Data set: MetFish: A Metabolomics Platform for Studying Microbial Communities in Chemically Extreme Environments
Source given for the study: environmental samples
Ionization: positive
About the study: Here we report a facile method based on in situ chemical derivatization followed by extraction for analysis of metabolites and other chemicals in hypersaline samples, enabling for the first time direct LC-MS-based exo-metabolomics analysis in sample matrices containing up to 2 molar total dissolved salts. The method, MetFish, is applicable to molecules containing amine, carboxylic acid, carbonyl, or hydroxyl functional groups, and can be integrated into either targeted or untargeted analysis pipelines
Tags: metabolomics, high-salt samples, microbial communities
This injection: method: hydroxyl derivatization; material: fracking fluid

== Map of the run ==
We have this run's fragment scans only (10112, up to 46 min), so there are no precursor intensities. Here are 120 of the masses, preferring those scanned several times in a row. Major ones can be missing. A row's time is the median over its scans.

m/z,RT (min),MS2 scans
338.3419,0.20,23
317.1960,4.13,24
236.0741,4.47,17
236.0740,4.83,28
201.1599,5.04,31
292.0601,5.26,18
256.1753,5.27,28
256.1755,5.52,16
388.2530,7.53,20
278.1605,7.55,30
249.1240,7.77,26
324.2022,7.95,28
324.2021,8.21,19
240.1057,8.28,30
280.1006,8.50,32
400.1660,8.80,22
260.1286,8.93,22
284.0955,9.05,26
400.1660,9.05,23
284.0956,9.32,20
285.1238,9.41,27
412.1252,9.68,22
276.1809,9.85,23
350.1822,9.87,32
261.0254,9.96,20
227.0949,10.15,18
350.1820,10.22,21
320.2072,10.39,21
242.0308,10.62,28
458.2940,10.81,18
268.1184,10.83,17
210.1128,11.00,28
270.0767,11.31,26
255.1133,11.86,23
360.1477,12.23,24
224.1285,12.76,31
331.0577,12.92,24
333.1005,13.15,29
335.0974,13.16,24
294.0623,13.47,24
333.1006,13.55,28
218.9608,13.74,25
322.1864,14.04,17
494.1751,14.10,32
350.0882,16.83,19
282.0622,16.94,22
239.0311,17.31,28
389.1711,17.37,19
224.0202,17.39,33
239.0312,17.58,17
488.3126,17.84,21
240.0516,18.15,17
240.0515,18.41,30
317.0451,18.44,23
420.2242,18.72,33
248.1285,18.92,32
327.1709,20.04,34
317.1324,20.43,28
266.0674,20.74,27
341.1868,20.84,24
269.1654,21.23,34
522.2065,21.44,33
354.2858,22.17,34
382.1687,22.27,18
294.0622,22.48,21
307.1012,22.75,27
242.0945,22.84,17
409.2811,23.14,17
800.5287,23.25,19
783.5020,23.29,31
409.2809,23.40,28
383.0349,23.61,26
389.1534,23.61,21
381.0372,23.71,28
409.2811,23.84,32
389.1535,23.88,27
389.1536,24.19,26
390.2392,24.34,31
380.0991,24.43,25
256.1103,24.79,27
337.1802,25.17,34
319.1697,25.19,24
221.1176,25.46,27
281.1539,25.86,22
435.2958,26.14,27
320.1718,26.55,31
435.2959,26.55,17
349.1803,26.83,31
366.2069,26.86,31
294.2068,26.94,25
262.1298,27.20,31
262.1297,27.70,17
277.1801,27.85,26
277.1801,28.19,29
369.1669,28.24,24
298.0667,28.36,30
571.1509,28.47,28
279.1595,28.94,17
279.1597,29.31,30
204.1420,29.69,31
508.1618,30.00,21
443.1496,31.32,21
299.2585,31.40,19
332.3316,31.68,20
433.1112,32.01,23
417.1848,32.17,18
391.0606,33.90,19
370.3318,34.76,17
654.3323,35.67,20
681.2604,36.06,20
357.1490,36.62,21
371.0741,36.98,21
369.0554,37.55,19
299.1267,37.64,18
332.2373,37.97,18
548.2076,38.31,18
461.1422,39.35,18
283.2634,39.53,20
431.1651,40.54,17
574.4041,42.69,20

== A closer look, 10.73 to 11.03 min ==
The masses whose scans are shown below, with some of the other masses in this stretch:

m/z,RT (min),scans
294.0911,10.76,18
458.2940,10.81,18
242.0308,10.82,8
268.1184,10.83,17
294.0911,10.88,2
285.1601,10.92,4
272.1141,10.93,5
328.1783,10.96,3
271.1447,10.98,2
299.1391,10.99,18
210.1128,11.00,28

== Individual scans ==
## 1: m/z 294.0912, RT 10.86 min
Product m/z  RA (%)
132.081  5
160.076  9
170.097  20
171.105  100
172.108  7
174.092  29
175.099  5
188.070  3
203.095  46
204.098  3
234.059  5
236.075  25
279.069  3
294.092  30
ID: Fragments: 236.075 C12H14NO2S+, 234.059 C12H12NO2S+, 174.092 C11H12NO+, 170.097 C12H12N+, 160.076 C10H10NO+, 132.081 C9H10N+. Likely formula C13H15N3O3S ([M+H]+, ion C13H16N3O3S+). Likely class: Naphthalenes.
Structure candidates for C13H15N3O3S [M+H]+, most likely first: CN(C)c1cccc2c(S(=O)(=O)NNC=O)cccc12 (in silico) 0.13 | not listed 0.87

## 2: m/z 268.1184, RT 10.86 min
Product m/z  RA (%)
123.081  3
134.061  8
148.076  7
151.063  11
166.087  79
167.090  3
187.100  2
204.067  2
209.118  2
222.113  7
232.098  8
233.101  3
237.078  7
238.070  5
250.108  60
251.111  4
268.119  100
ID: Fragments: 250.108 C13H16NO4+, 232.098 C13H14NO3+, 166.087 C9H12NO2+, 134.061 C8H8NO+. Likely formula C13H17NO5 ([M+H]+, ion C13H18NO5+).

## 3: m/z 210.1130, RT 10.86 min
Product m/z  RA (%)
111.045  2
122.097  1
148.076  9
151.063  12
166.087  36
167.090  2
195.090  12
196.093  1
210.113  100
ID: Peaks explained: 166.087 C9H12NO2+, 148.076 C9H10NO+. Likely formula C11H15NO3 ([M+H]+, ion C11H16NO3+). Likely class: Benzene and substituted derivatives.
Structure candidates for C11H15NO3 [M+H]+, most likely first: 2-hydroxyethyl 4-(dimethylamino)benzoate, CN(C)c1ccc(C(=O)OCCO)cc1 (in silico) 0.20 | not listed 0.80

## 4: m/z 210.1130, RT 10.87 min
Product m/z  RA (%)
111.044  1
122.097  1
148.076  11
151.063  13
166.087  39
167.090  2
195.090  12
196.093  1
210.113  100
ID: Likely formula C11H15NO3 ([M+H]+, ion C11H16NO3+). Likely class: Benzene and substituted derivatives.
Structure candidates for C11H15NO3 [M+H]+, most likely first: 2-hydroxyethyl 4-(dimethylamino)benzoate, CN(C)c1ccc(C(=O)OCCO)cc1 (in silico) 0.20 | not listed 0.80

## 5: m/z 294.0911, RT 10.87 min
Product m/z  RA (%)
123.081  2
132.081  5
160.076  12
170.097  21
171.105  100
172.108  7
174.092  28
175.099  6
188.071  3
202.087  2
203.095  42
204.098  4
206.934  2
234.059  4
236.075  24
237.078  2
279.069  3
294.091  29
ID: Fragment formulas: 236.075 C12H14NO2S+, 174.092 C11H12NO+, 170.097 C12H12N+. Likely formula C13H15N3O3S ([M+H]+, ion C13H16N3O3S+). Likely class: Naphthalenes.
Structure candidates for C13H15N3O3S [M+H]+, most likely first: CN(C)c1cccc2c(S(=O)(=O)NNC=O)cccc12 (in silico) 0.13 | not listed 0.87

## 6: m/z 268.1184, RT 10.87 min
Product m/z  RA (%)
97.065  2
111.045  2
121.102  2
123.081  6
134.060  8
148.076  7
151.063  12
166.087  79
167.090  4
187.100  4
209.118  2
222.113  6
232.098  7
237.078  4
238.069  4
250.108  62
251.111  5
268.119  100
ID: Fragments: 250.108 C13H16NO4+, 166.087 C9H12NO2+. Likely formula C13H17NO5 ([M+H]+, ion C13H18NO5+).

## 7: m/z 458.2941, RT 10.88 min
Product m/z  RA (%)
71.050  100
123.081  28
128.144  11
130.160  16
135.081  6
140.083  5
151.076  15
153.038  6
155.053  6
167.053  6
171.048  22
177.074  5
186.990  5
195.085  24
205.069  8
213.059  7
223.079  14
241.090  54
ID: The ion is best explained as C24H44NO5S+.

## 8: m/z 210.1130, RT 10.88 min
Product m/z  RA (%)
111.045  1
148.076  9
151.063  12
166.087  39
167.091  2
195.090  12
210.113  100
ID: Likely formula C11H15NO3 ([M+H]+, ion C11H16NO3+). Likely class: Benzene and substituted derivatives.
Structure candidates for C11H15NO3 [M+H]+, most likely first: 2-hydroxyethyl 4-(dimethylamino)benzoate, CN(C)c1ccc(C(=O)OCCO)cc1 (in silico) 0.20 | not listed 0.80

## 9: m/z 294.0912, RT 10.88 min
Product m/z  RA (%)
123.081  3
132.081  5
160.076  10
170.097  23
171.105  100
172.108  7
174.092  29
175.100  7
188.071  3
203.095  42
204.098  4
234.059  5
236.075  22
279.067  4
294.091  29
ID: Peaks explained: 236.075 C12H14NO2S+, 174.092 C11H12NO+, 170.097 C12H12N+. Likely formula C13H15N3O3S ([M+H]+, ion C13H16N3O3S+). Likely class: Naphthalenes.
Structure candidates for C13H15N3O3S [M+H]+, most likely first: CN(C)c1cccc2c(S(=O)(=O)NNC=O)cccc12 (in silico) 0.13 | not listed 0.87

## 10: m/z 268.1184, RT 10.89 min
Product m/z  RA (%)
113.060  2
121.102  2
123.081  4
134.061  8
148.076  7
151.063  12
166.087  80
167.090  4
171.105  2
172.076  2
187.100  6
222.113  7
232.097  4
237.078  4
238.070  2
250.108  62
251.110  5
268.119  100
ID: Likely formula C13H17NO5 ([M+H]+, ion C13H18NO5+).

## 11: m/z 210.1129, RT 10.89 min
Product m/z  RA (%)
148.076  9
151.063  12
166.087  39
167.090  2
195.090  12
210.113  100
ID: Assigned product ions: 166.087 C9H12NO2+, 148.076 C9H10NO+. Likely formula C11H15NO3 ([M+H]+, ion C11H16NO3+). Likely class: Benzene and substituted derivatives.
Structure candidates for C11H15NO3 [M+H]+, most likely first: 2-hydroxyethyl 4-(dimethylamino)benzoate, CN(C)c1ccc(C(=O)OCCO)cc1 (in silico) 0.20 | not listed 0.80

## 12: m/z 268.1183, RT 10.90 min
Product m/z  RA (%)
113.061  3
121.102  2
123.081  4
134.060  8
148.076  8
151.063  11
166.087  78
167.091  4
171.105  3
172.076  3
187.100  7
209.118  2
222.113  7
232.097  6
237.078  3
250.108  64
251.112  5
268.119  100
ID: Likely formula C13H17NO5 ([M+H]+, ion C13H18NO5+).

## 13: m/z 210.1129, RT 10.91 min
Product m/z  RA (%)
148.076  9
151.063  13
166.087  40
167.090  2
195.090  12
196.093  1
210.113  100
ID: Assigned ions: 166.087 C9H12NO2+, 148.076 C9H10NO+. Likely formula C11H15NO3 ([M+H]+, ion C11H16NO3+). Likely class: Benzene and substituted derivatives.
Structure candidates for C11H15NO3 [M+H]+, most likely first: 2-hydroxyethyl 4-(dimethylamino)benzoate, CN(C)c1ccc(C(=O)OCCO)cc1 (in silico) 0.20 | not listed 0.80

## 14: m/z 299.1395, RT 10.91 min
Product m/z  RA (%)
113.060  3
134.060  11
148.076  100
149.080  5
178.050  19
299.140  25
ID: Likely formula C17H18N2O3 ([M+H]+, ion C17H19N2O3+).

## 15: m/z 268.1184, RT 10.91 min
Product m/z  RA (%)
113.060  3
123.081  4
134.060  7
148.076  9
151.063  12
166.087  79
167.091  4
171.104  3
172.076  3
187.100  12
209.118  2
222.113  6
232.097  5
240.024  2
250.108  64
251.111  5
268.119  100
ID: Likely formula C13H17NO5 ([M+H]+, ion C13H18NO5+).

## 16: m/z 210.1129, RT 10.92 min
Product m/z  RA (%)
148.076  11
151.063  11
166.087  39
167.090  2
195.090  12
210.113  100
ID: Assigned product ions: 166.087 C9H12NO2+, 148.076 C9H10NO+. Likely formula C11H15NO3 ([M+H]+, ion C11H16NO3+). Likely class: Benzene and substituted derivatives.
Structure candidates for C11H15NO3 [M+H]+, most likely first: 2-hydroxyethyl 4-(dimethylamino)benzoate, CN(C)c1ccc(C(=O)OCCO)cc1 (in silico) 0.20 | not listed 0.80

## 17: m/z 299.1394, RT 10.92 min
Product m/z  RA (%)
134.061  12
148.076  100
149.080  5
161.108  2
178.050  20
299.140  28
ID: Likely formula C17H18N2O3 ([M+H]+, ion C17H19N2O3+).

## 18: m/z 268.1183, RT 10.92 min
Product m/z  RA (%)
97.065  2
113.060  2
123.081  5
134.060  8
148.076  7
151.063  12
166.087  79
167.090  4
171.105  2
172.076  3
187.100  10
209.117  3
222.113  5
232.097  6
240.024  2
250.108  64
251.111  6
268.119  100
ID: Fragment formulas: 250.108 C13H16NO4+, 222.113 C12H16NO3+, 166.087 C9H12NO2+, 148.076 C9H10NO+, 134.060 C8H8NO+, 123.081 C8H11O+. Likely formula C13H17NO5 ([M+H]+, ion C13H18NO5+).

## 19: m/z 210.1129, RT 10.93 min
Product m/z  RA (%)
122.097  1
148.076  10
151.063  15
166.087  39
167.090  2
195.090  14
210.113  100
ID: Likely formula C11H15NO3 ([M+H]+, ion C11H16NO3+). Likely class: Benzene and substituted derivatives.
Structure candidates for C11H15NO3 [M+H]+, most likely first: 2-hydroxyethyl 4-(dimethylamino)benzoate, CN(C)c1ccc(C(=O)OCCO)cc1 (in silico) 0.20 | not listed 0.80

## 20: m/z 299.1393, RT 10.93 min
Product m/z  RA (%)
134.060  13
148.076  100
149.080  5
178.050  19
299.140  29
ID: Likely formula C17H18N2O3 ([M+H]+, ion C17H19N2O3+).

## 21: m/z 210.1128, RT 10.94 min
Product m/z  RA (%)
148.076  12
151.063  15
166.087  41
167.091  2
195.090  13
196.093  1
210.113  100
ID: Likely formula C11H15NO3 ([M+H]+, ion C11H16NO3+). Likely class: Benzene and substituted derivatives.
Structure candidates for C11H15NO3 [M+H]+, most likely first: 2-hydroxyethyl 4-(dimethylamino)benzoate, CN(C)c1ccc(C(=O)OCCO)cc1 (in silico) 0.20 | not listed 0.80

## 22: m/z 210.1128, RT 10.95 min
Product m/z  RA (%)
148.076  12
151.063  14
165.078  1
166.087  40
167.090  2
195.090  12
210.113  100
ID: Likely formula C11H15NO3 ([M+H]+, ion C11H16NO3+). Likely class: Benzene and substituted derivatives.
Structure candidates for C11H15NO3 [M+H]+, most likely first: 2-hydroxyethyl 4-(dimethylamino)benzoate, CN(C)c1ccc(C(=O)OCCO)cc1 (in silico) 0.20 | not listed 0.80

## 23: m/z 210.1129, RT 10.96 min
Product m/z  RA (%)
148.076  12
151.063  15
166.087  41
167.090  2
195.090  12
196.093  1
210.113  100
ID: Assigned product ions: 166.087 C9H12NO2+, 148.076 C9H10NO+. Likely formula C11H15NO3 ([M+H]+, ion C11H16NO3+). Likely class: Benzene and substituted derivatives.
Structure candidates for C11H15NO3 [M+H]+, most likely first: 2-hydroxyethyl 4-(dimethylamino)benzoate, CN(C)c1ccc(C(=O)OCCO)cc1 (in silico) 0.20 | not listed 0.80

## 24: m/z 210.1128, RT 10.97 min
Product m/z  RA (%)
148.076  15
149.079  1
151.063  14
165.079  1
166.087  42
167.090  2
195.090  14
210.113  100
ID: Fragments: 166.087 C9H12NO2+, 148.076 C9H10NO+. Likely formula C11H15NO3 ([M+H]+, ion C11H16NO3+). Likely class: Benzene and substituted derivatives.
Structure candidates for C11H15NO3 [M+H]+, most likely first: 2-hydroxyethyl 4-(dimethylamino)benzoate, CN(C)c1ccc(C(=O)OCCO)cc1 (in silico) 0.20 | not listed 0.80

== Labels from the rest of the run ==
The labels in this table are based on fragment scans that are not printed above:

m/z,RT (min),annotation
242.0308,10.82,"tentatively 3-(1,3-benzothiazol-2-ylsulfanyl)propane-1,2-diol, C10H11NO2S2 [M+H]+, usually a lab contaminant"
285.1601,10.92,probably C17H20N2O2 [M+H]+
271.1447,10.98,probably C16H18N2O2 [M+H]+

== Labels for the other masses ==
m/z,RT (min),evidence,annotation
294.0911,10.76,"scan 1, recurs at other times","probably C13H15N3O3S [M+H]+ (perhaps background, or a peak's tail)"
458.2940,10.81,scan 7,C24H44NO5S+
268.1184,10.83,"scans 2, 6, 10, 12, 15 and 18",probably C13H17NO5 [M+H]+
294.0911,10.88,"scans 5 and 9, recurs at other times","probably C13H15N3O3S [M+H]+ (perhaps background, or a peak's tail)"
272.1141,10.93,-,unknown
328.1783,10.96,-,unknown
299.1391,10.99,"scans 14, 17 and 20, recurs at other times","probably C17H18N2O3 [M+H]+ (perhaps background, or a peak's tail)"
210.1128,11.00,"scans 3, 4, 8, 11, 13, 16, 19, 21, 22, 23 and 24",probably C11H15NO3 [M+H]+